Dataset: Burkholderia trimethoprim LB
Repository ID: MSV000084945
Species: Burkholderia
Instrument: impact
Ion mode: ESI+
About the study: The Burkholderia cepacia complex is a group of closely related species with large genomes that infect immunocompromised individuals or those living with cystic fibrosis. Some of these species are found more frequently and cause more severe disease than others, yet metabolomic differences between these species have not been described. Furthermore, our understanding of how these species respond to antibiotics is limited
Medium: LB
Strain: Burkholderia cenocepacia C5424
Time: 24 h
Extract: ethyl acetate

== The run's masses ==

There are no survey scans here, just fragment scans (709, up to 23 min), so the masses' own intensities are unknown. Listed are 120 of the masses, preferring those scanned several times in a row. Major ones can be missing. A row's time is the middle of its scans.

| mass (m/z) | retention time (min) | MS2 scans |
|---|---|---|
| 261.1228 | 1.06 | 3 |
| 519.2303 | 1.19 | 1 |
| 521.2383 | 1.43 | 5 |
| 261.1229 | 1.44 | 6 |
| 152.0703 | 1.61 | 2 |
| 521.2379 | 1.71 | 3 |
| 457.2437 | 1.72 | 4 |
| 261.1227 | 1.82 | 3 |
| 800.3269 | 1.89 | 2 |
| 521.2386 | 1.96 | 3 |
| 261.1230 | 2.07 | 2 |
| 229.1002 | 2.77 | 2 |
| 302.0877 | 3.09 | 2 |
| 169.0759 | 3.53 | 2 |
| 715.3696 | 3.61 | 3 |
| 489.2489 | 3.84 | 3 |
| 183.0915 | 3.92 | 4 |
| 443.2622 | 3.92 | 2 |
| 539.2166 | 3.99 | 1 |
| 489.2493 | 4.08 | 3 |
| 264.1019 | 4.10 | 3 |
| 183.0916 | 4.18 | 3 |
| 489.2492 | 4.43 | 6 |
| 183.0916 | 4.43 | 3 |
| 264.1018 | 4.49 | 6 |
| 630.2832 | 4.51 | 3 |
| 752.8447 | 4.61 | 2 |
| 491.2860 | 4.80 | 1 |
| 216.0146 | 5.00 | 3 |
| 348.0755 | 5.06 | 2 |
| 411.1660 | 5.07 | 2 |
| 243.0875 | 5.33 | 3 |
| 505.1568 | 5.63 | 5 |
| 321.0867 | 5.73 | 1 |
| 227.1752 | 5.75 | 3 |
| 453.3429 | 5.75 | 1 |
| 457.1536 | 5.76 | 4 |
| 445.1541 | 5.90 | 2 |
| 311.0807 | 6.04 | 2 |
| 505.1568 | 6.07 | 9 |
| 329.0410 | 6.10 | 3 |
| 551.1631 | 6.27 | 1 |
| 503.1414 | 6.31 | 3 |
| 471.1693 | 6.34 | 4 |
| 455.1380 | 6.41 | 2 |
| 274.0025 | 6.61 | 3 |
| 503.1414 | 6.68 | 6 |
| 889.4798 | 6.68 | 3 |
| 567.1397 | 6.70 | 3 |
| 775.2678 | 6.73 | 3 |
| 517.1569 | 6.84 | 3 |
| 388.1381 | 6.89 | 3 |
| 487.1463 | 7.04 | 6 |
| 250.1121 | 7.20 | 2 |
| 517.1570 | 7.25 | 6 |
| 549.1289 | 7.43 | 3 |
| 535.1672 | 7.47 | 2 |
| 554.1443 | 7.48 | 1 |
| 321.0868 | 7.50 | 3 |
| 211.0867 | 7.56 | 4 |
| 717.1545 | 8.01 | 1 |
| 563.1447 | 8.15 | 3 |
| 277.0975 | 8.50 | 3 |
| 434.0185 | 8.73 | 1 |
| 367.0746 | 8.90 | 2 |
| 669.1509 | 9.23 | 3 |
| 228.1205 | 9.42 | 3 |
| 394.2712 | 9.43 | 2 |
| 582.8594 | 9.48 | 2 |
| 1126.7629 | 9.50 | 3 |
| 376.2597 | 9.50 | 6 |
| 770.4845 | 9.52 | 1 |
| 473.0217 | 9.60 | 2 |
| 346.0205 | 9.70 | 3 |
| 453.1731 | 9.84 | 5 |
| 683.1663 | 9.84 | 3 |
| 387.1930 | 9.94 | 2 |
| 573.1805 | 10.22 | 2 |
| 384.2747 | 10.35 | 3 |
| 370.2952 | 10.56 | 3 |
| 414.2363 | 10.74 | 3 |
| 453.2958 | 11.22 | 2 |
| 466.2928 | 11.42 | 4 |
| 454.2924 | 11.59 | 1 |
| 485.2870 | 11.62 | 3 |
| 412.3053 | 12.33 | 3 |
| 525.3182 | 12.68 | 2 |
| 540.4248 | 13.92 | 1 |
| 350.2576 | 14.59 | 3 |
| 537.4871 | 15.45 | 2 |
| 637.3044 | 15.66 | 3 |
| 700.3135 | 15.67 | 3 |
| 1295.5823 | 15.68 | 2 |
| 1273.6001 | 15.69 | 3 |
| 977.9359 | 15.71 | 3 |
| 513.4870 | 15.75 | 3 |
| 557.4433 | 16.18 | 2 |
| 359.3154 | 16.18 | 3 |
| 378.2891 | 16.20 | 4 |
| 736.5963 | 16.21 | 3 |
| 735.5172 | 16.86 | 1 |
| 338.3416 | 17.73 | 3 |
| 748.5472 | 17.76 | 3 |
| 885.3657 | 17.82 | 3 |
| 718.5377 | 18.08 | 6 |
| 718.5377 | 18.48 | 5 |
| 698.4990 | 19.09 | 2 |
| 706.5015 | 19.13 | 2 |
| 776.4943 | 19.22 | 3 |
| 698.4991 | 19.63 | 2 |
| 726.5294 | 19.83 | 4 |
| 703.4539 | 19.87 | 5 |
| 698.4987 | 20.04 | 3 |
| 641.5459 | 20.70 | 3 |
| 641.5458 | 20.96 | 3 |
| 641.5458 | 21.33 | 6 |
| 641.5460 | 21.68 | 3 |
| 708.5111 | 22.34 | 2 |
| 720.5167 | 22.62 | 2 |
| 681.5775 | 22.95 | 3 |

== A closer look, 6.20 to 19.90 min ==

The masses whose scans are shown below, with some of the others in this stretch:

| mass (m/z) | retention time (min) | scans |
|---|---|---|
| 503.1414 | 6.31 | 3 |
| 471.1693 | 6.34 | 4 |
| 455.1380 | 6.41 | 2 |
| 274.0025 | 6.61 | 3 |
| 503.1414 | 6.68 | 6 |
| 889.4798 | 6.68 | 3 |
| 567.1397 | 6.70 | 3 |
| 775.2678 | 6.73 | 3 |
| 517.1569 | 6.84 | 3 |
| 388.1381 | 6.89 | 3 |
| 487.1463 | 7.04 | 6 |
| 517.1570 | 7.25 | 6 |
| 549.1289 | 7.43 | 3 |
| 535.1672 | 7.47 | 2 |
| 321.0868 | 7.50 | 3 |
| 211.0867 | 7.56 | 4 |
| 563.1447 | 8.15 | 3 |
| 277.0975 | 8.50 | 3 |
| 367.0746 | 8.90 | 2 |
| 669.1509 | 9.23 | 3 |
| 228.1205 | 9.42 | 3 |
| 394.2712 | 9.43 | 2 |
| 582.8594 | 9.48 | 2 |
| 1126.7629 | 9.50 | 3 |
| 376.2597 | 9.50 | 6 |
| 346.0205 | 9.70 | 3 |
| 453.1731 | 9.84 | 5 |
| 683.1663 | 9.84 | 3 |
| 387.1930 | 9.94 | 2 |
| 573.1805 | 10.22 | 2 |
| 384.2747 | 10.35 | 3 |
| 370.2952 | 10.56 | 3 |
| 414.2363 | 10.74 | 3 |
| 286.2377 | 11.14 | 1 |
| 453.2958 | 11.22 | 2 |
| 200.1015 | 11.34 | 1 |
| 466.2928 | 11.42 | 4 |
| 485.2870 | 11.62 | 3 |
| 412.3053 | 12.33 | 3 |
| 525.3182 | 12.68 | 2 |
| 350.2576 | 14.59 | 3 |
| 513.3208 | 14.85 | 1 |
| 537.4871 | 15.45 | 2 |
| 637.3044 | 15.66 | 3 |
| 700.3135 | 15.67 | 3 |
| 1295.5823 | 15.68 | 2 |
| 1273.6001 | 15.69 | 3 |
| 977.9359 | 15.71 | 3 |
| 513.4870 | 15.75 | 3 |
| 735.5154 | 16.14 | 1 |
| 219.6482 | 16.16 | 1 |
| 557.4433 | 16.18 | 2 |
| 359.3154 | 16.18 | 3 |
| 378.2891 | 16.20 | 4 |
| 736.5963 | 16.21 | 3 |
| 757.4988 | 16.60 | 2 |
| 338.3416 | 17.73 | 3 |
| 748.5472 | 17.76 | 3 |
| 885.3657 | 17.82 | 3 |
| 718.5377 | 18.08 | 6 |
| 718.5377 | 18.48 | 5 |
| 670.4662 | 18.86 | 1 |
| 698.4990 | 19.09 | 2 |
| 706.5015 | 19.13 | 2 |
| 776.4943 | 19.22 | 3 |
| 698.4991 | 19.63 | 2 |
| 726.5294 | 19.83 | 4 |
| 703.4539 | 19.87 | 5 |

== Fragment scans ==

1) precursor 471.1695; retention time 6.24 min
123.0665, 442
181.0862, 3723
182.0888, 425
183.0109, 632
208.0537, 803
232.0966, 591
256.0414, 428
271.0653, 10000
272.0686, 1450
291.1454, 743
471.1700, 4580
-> Tentative composition C23H27N4O5S+.
Annotated peaks: m/z 123.0665 C5H7N4+; m/z 181.0862 C10H13O3+; m/z 183.0109 C8H7O3S+; m/z 208.0537 C9H10N3OS+; m/z 232.0966 C13H14NO3+; m/z 271.0653 C13H11N4OS+; m/z 291.1454 C14H19N4O3+ (loss of C9H8O2S); m/z 471.1700 C23H27N4O5S+ (precursor)

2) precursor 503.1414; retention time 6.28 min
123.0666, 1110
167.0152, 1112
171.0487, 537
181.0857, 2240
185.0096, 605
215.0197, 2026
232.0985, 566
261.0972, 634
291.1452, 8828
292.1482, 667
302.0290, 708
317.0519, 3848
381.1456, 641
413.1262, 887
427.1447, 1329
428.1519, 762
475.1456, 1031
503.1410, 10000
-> Tentative composition C23H27N4O5S2+. This scan alone may not settle the call.
Annotated peaks: m/z 123.0666 C5H7N4+; m/z 167.0152 C8H7O2S+; m/z 181.0857 C10H13O3+; m/z 185.0096 C8H9OS2+; m/z 291.1452 C14H19N4O3+; m/z 413.1262 C20H21N4O4S+ (loss of C3H6OS); m/z 475.1456 C22H27N4O4S2+ (loss of CO); m/z 503.1410 C23H27N4O5S2+ (precursor)

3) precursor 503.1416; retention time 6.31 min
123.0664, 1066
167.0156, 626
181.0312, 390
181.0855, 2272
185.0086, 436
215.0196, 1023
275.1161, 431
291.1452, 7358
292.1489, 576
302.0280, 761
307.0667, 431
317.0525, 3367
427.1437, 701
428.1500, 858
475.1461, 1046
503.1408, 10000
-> Tentative composition C23H27N4O5S2+. This scan alone may not settle the call.
Annotated peaks: m/z 123.0664 C5H7N4+; m/z 167.0156 C8H7O2S+; m/z 181.0312 C9H9O2S+; m/z 181.0855 C10H13O3+; m/z 185.0086 C8H9OS2+; m/z 291.1452 C14H19N4O3+; m/z 307.0667 C12H19O5S2+ (loss of C11H8N4); m/z 317.0525 C14H13N4OS2+ (loss of C9H14O4); m/z 427.1437 C21H23N4O4S+ (loss of C2H4OS); m/z 428.1500 C21H24N4O4S+•; m/z 475.1461 C22H27N4O4S2+ (loss of CO); m/z 503.1408 C23H27N4O5S2+ (precursor)

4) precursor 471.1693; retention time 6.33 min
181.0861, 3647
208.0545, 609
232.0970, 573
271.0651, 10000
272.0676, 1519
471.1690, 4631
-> Tentative composition C23H27N4O5S+.
Annotated peaks: m/z 181.0861 C10H13O3+; m/z 208.0545 C9H10N3OS+; m/z 232.0970 C13H14NO3+; m/z 271.0651 C13H11N4OS+; m/z 471.1690 C23H27N4O5S+ (precursor)

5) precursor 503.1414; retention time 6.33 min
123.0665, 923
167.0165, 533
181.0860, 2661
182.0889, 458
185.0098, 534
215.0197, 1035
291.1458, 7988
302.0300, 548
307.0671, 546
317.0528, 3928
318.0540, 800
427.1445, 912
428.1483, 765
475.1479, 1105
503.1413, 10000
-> Tentative composition C23H27N4O5S2+. This scan alone may not settle the call.
Annotated peaks: m/z 123.0665 C5H7N4+; m/z 167.0165 C8H7O2S+; m/z 181.0860 C10H13O3+; m/z 291.1458 C14H19N4O3+; m/z 302.0300 C15H12NO2S2+; m/z 317.0528 C14H13N4OS2+ (loss of C9H14O4); m/z 427.1445 C21H23N4O4S+ (loss of C2H4OS); m/z 475.1479 C22H27N4O4S2+ (loss of CO); m/z 503.1413 C23H27N4O5S2+ (precursor)

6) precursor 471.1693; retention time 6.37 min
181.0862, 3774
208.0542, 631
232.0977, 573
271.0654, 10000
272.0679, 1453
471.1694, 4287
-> Tentative composition C23H27N4O5S+.
Annotated peaks: m/z 181.0862 C10H13O3+; m/z 208.0542 C9H10N3OS+; m/z 232.0977 C13H14NO3+; m/z 271.0654 C13H11N4OS+; m/z 471.1694 C23H27N4O5S+ (precursor)

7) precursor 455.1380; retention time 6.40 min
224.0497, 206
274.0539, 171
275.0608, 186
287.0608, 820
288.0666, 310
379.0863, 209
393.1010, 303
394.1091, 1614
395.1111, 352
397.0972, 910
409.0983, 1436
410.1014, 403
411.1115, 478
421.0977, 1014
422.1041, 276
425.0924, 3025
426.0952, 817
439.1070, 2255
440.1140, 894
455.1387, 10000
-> Candidate ion formulas, none certain: C22H23N4O5S+, score 0.44. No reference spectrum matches.

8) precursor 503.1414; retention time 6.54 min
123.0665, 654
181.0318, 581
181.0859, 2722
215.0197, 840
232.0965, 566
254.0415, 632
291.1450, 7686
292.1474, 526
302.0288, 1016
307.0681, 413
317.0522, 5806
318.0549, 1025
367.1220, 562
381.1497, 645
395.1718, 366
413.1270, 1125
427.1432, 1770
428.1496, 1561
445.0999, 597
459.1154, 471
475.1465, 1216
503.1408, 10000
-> Tentative composition C23H27N4O5S2+.
Annotated peaks: m/z 123.0665 C5H7N4+; m/z 181.0318 C9H9O2S+; m/z 181.0859 C10H13O3+; m/z 232.0965 C13H14NO3+; m/z 254.0415 C10H12N3OS2+; m/z 291.1450 C14H19N4O3+; m/z 307.0681 C13H15N4OS2+ (loss of C10H12O4); m/z 367.1220 C19H19N4O2S+ (loss of C4H8O3S); m/z 395.1718 C21H23N4O4+ (loss of C2H4OS2); m/z 413.1270 C20H21N4O4S+ (loss of C3H6OS); m/z 427.1432 C21H23N4O4S+ (loss of C2H4OS); m/z 428.1496 C21H24N4O4S+•; m/z 445.0999 C20H21N4O4S2+ (loss of C3H6O); m/z 459.1154 C21H23N4O4S2+ (loss of C2H4O); m/z 475.1465 C22H27N4O4S2+ (loss of CO); m/z 503.1408 C23H27N4O5S2+ (precursor)

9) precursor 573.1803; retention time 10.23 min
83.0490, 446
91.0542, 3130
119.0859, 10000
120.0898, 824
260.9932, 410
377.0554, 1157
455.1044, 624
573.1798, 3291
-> Fragments with one fitting formula: 119.0859 C9H11+, 91.0542 C7H7+. Often a marker: 91.0542 (benzyl or tropylium); isomers are possible. No confident formula. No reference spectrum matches.

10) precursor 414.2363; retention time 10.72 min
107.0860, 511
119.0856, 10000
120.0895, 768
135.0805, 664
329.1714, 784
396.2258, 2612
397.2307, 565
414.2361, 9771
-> Ion C21H33N3NaO4+, likely [M+Na]+ of C21H33N3O4; structure open. Class: Benzene and substituted derivatives. Another ion of the same compound would help confirm this.
Annotated peaks: m/z 107.0860 C8H11+; m/z 119.0856 C9H11+; m/z 135.0805 C9H11O+; m/z 329.1714 C18H26NaO4+ (loss of C3H7N3); m/z 396.2258 C21H31N3NaO3+ (loss of H2O); m/z 414.2361 C21H33N3NaO4+ (precursor)

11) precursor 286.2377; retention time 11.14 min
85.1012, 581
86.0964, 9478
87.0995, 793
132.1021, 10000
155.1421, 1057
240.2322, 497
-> [M+H]+ of C16H31NO3; a weak lead is 2-(decanoylamino)hexanoic acid, CCCCCCCCCC(=O)NC(CCCC)C(=O)O or something close to it. Class: Carboxylic acids and derivatives.
Annotated peaks: m/z 85.1012 C6H13+; m/z 86.0964 C5H12N+; m/z 132.1021 C6H14NO2+ (loss of C10H18O); m/z 155.1421 C10H19O+ (loss of C6H13NO2); m/z 240.2322 C15H30NO+ (loss of CH2O2)

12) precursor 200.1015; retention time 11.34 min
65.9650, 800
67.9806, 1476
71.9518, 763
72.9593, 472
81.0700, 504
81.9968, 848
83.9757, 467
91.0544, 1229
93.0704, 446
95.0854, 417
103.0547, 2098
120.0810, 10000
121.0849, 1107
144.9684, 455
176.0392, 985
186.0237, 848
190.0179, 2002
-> No confident formula. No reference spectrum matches.

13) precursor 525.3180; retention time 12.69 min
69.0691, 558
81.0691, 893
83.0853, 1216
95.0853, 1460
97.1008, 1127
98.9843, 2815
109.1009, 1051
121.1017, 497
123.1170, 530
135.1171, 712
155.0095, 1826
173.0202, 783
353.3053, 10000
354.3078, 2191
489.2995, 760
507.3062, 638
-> Ion C25H50O9P+, likely [M+H]+ of C25H49O9P; structure open.
Annotated peaks: m/z 69.0691 C5H9+; m/z 81.0691 C6H9+; m/z 83.0853 C6H11+; m/z 95.0853 C7H11+; m/z 97.1008 C7H13+; m/z 98.9843 H4O4P+; m/z 109.1009 C8H13+; m/z 121.1017 C9H13+; m/z 123.1170 C9H15+; m/z 135.1171 C10H15+; m/z 155.0095 C3H8O5P+; m/z 173.0202 C3H10O6P+; m/z 353.3053 C22H41O3+ (loss of C3H9O6P); m/z 507.3062 C25H48O8P+ (loss of H2O)

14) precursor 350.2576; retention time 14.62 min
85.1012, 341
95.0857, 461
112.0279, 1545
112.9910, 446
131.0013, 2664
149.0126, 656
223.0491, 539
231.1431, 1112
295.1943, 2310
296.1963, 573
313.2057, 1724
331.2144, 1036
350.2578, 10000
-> Fragments with one fitting formula: 95.0857 C7H11+, 85.1012 C6H13+. No confident formula. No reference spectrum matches.

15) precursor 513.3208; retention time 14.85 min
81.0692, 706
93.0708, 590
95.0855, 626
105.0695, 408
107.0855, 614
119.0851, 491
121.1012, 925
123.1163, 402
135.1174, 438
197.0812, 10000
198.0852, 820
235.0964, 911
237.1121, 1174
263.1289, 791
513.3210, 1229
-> Fragments with one fitting formula: 121.1012 C9H13+, 107.0855 C8H11+, 95.0855 C7H11+, 81.0692 C6H9+. No confident formula. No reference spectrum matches.

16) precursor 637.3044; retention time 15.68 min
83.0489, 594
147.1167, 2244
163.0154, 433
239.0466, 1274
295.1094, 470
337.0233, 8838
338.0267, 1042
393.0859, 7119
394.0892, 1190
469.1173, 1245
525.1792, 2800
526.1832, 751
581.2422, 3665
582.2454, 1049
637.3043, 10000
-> Tentative composition C33H51O8P2+.
Ranked candidates for C33H50O8P2 [M+H]+: CC(C)(C)c1ccc(OP2(=O)OCC3(CO2)COP(=O)(Oc2ccc(C(C)(C)C)cc2C(C)(C)C)OC3)c(C(C)(C)C)c1, p=0.47; none of these, p=0.53
Annotated peaks: m/z 83.0489 C5H7O+; m/z 147.1167 C11H15+; m/z 163.0154 C5H8O4P+; m/z 239.0466 C11H12O4P+; m/z 295.1094 C15H20O4P+; m/z 337.0233 C11H15O8P2+; m/z 393.0859 C15H23O8P2+; m/z 469.1173 C21H27O8P2+ (loss of C12H24); m/z 525.1792 C25H35O8P2+ (loss of C8H16); m/z 581.2422 C29H43O8P2+ (loss of C4H8); m/z 637.3043 C33H51O8P2+ (precursor)

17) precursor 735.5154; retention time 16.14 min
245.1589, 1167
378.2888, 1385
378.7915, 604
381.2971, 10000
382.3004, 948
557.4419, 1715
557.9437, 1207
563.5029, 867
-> Tentative composition C39H76O10P+.

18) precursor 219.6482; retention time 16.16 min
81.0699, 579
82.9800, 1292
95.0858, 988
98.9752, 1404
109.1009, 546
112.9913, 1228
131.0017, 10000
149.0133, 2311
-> No confident formula. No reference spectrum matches.

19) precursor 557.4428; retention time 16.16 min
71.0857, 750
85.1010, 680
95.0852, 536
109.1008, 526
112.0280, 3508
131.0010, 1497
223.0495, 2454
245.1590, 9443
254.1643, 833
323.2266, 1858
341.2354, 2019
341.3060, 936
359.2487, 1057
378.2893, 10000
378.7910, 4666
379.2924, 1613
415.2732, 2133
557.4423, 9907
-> Fragments with one fitting formula: 109.1008 C8H13+, 95.0852 C7H11+, 85.1010 C6H13+, 71.0857 C5H11+. No confident formula. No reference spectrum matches.

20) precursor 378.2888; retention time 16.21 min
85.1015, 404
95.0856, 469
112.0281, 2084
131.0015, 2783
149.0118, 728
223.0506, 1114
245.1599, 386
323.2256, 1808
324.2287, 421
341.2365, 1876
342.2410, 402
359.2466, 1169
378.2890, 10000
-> Fragments with one fitting formula: 95.0856 C7H11+, 85.1015 C6H13+. No confident formula. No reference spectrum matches.

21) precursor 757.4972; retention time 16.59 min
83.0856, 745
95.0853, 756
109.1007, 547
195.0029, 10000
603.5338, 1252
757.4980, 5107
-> Ion C39H75NaO10P+, likely [M+Na]+ of C39H75O10P; structure open.
Annotated peaks: m/z 83.0856 C6H11+; m/z 95.0853 C7H11+; m/z 109.1007 C8H13+; m/z 195.0029 C3H9NaO6P+; m/z 603.5338 C37H72NaO4+ (loss of C2H3O6P); m/z 757.4980 C39H75NaO10P+ (precursor)

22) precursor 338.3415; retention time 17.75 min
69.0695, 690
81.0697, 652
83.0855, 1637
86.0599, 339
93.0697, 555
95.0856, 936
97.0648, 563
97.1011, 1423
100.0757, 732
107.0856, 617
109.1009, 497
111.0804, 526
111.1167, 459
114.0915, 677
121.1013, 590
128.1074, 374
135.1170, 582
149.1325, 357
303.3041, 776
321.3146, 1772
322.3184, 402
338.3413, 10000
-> Ion C22H44NO+, likely [M+H]+ of C22H43NO; structure open. Class: Fatty Acyls.
Annotated peaks: m/z 69.0695 C5H9+; m/z 81.0697 C6H9+; m/z 83.0855 C6H11+; m/z 86.0599 C4H8NO+; m/z 93.0697 C7H9+; m/z 95.0856 C7H11+; m/z 97.0648 C6H9O+; m/z 97.1011 C7H13+; m/z 100.0757 C5H10NO+; m/z 107.0856 C8H11+; m/z 109.1009 C8H13+; m/z 111.0804 C7H11O+; m/z 111.1167 C8H15+; m/z 114.0915 C6H12NO+; m/z 121.1013 C9H13+; m/z 128.1074 C7H14NO+; m/z 135.1170 C10H15+; m/z 149.1325 C11H17+; m/z 303.3041 C22H39+ (loss of H2O + NH3); m/z 321.3146 C22H41O+ (loss of NH3); m/z 338.3413 C22H44NO+ (precursor)

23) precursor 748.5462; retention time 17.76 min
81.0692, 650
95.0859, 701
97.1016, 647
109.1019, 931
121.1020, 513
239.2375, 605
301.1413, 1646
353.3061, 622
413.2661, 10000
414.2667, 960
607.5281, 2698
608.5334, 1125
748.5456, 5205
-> Tentative composition C40H79NO9P+. This scan alone may not settle the call.
Annotated peaks: m/z 81.0692 C6H9+; m/z 95.0859 C7H11+; m/z 97.1016 C7H13+; m/z 109.1019 C8H13+; m/z 121.1020 C9H13+; m/z 239.2375 C16H31O+; m/z 301.1413 C11H26O7P+; m/z 353.3061 C22H41O3+; m/z 413.2661 C19H42O7P+; m/z 607.5281 C38H71O5+ (loss of C2H8NO4P); m/z 748.5456 C40H79NO9P+ (precursor)

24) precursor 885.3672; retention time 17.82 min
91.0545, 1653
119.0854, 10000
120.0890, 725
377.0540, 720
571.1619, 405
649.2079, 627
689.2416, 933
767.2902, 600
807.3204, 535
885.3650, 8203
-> Tentative composition C53H59O8P2+. This scan alone may not settle the call.
Ranked candidates for C53H58O8P2 [M+H]+: CC(C)(c1ccccc1)c1ccc(OP2(=O)OCC3(CO2)COP(=O)(Oc2ccc(C(C)(C)c4ccccc4)cc2C(C)(C)c2ccccc2)OC3)c(C(C)(C)c2ccccc2)c1, p=0.36; none of these, p=0.64
Annotated peaks: m/z 91.0545 C7H7+; m/z 119.0854 C9H11+; m/z 377.0540 C14H19O8P2+; m/z 649.2079 C42H35O3P2+; m/z 689.2416 C38H43O8P2+ (loss of C15H16); m/z 807.3204 C47H53O8P2+ (loss of C6H6); m/z 885.3650 C53H59O8P2+ (precursor)

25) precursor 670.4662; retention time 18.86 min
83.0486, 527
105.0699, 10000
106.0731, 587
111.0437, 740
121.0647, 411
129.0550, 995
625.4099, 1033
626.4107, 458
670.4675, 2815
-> Ion C40H64NO7+, likely [M+NH4]+ of C40H60O7; structure open. This scan alone may not settle the call.
Annotated peaks: m/z 83.0486 C5H7O+; m/z 105.0699 C8H9+; m/z 111.0437 C6H7O2+; m/z 121.0647 C8H9O+; m/z 129.0550 C6H9O3+; m/z 625.4099 C38H57O7+ (loss of C2H7N); m/z 670.4675 C40H64NO7+ (precursor)

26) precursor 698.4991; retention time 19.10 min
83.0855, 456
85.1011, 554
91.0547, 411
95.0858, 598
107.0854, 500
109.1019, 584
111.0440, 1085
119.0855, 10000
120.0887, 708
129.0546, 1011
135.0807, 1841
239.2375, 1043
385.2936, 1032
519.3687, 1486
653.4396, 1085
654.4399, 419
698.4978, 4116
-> Mass differences fit C2H7N to 653.4396. Candidate ion formulas, none certain: C42H68NO7+, score 0.75. The first would be C42H67NO7 as [M+H]+. Under C42H68NO7+: assigned ions: 653.4396 C40H61O7+, 519.3687 C31H51O6+, 385.2936 C22H41O5+, 239.2375 C16H31O+, 135.0807 C9H11O+, 129.0546 C6H9O3+, 119.0855 C9H11+, 111.0440 C6H7O2+, 109.1019 C8H13+, 107.0854 C8H11+, 95.0858 C7H11+, 91.0547 C7H7+, 85.1011 C6H13+, 83.0855 C6H11+. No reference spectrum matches.

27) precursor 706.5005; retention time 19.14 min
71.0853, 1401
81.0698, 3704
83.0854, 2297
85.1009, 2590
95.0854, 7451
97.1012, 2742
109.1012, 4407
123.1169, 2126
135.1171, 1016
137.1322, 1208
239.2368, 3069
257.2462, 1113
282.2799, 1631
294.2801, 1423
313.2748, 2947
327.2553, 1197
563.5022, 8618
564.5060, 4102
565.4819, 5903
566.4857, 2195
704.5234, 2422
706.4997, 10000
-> Tentatively the lipid PE 32:1;O (C37H72NO9P, [M+H]+).
Annotated peaks: m/z 71.0853 C5H11+; m/z 81.0698 C6H9+; m/z 83.0854 C6H11+; m/z 85.1009 C6H13+; m/z 95.0854 C7H11+; m/z 97.1012 C7H13+; m/z 109.1012 C8H13+; m/z 123.1169 C9H15+; m/z 135.1171 C10H15+; m/z 137.1322 C10H17+; m/z 239.2368 C16H31O+; m/z 282.2799 C18H36NO+; m/z 294.2801 C19H36NO+; m/z 313.2748 C19H37O3+; m/z 327.2553 C22H33NO+•; m/z 563.5022 C36H67O4+ (loss of CH6NO5P); m/z 565.4819 C35H65O5+ (loss of C2H8NO4P); m/z 706.4997 C37H73NO9P+ (precursor)

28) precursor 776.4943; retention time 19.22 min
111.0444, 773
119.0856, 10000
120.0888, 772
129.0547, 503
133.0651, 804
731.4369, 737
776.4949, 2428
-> Fragments with one fitting formula: 129.0547 C6H9O3+, 119.0856 C9H11+, 111.0444 C6H7O2+. No confident formula. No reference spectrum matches.

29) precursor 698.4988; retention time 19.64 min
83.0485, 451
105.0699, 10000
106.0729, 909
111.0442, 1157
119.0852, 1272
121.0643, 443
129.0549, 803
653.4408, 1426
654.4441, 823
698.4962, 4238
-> Ion C42H68NO7+, likely [M+NH4]+ of C42H64O7; structure open. This scan alone may not settle the call.
Ranked candidates for C42H64O7 [M+NH4]+: CCCCCCCCCCCCCCCCCC(=O)OCC(O)C1OC(c2ccc(C)c(C)c2)OC2COC(c3ccc(C)c(C)c3)OC21, p=0.34; none of these, p=0.66
Annotated peaks: m/z 83.0485 C5H7O+; m/z 105.0699 C8H9+; m/z 111.0442 C6H7O2+; m/z 119.0852 C9H11+; m/z 121.0643 C8H9O+; m/z 129.0549 C6H9O3+; m/z 653.4408 C40H61O7+ (loss of C2H7N); m/z 698.4962 C42H68NO7+ (precursor)

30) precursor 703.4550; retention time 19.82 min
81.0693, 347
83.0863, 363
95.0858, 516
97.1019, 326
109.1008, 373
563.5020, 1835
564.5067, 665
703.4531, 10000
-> Tentative composition C42H64NaO7+. Another ion of the same compound would help confirm this.

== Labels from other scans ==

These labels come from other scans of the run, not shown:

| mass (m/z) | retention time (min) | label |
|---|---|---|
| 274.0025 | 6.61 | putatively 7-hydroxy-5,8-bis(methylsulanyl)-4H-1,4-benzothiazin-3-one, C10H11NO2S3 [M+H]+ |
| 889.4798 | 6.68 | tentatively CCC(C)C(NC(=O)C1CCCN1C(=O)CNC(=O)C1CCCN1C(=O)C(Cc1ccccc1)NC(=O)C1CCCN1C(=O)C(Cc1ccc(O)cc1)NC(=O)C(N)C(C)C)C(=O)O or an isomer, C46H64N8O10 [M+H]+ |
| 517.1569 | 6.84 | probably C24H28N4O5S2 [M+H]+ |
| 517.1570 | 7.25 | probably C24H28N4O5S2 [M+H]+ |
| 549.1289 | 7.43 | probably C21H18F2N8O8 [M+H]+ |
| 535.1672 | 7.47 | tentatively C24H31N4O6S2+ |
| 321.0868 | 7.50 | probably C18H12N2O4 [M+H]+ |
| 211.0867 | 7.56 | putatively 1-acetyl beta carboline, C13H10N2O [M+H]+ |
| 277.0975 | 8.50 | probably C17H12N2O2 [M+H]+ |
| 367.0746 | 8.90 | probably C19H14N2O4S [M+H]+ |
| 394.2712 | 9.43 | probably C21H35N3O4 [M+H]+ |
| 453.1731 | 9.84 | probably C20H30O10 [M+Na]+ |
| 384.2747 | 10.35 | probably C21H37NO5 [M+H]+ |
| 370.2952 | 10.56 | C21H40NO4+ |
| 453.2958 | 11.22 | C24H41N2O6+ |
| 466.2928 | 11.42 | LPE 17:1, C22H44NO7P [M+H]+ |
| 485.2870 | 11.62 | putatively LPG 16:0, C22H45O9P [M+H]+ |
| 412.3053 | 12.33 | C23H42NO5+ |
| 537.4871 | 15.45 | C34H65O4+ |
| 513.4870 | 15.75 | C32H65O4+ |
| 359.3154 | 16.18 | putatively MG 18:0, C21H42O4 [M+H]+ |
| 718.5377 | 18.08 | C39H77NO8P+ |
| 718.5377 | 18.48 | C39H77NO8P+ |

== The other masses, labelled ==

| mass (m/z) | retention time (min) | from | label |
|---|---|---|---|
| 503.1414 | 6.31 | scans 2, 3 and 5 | tentatively C23H27N4O5S2+ |
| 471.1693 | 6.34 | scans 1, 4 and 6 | tentatively C23H27N4O5S+ |
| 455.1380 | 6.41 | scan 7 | not assigned |
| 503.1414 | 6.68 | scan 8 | tentatively C23H27N4O5S2+ |
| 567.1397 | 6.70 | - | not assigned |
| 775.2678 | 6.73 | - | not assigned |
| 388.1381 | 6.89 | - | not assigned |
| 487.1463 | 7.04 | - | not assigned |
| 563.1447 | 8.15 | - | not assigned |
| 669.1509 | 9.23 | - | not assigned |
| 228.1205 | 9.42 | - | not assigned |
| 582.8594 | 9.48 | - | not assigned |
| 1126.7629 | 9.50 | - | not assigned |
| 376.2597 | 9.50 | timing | probably [M+H-H2O]+ of the molecule that gives 394.2712 (C21H35N3O4) |
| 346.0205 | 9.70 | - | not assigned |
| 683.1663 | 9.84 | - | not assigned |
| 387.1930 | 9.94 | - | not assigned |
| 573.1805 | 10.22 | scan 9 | not assigned |
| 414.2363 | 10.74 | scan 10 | probably C21H33N3O4 [M+Na]+ |
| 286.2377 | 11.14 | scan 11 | tentatively 2-(decanoylamino)hexanoic acid or an isomer, C16H31NO3 [M+H]+ |
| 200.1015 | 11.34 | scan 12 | not assigned |
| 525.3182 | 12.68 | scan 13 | probably C25H49O9P [M+H]+ |
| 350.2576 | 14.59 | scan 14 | not assigned |
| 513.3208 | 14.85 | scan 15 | not assigned |
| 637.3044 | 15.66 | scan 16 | tentatively C33H51O8P2+ |
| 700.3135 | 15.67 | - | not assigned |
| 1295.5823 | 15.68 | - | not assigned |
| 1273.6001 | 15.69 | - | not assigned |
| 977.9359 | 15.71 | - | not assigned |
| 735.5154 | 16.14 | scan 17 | tentatively C39H76O10P+ |
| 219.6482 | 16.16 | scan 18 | not assigned |
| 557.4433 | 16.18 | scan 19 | not assigned |
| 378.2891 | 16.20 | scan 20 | not assigned |
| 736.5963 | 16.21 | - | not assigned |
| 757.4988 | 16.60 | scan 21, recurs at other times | probably C39H75O10P [M+Na]+ (perhaps background, or a peak's tail) |
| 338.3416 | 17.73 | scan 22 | probably C22H43NO [M+H]+ |
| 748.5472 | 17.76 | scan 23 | tentatively C40H79NO9P+ |
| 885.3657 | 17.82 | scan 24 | tentatively C53H59O8P2+ |
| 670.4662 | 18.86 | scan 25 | probably C40H60O7 [M+NH4]+ |
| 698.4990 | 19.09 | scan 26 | not assigned |
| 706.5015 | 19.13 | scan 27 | tentatively PE 32:1;O, C37H72NO9P [M+H]+ |
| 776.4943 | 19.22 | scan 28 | not assigned |
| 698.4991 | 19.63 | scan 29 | probably C42H64O7 [M+NH4]+ |
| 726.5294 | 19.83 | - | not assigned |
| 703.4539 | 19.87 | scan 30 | tentatively C42H64NaO7+ |

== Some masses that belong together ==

- At 9.43 min, 2 masses probably come from one molecule, C21H35N3O4: 394.2712 [M+H]+ and 376.2597 [M+H-H2O]+.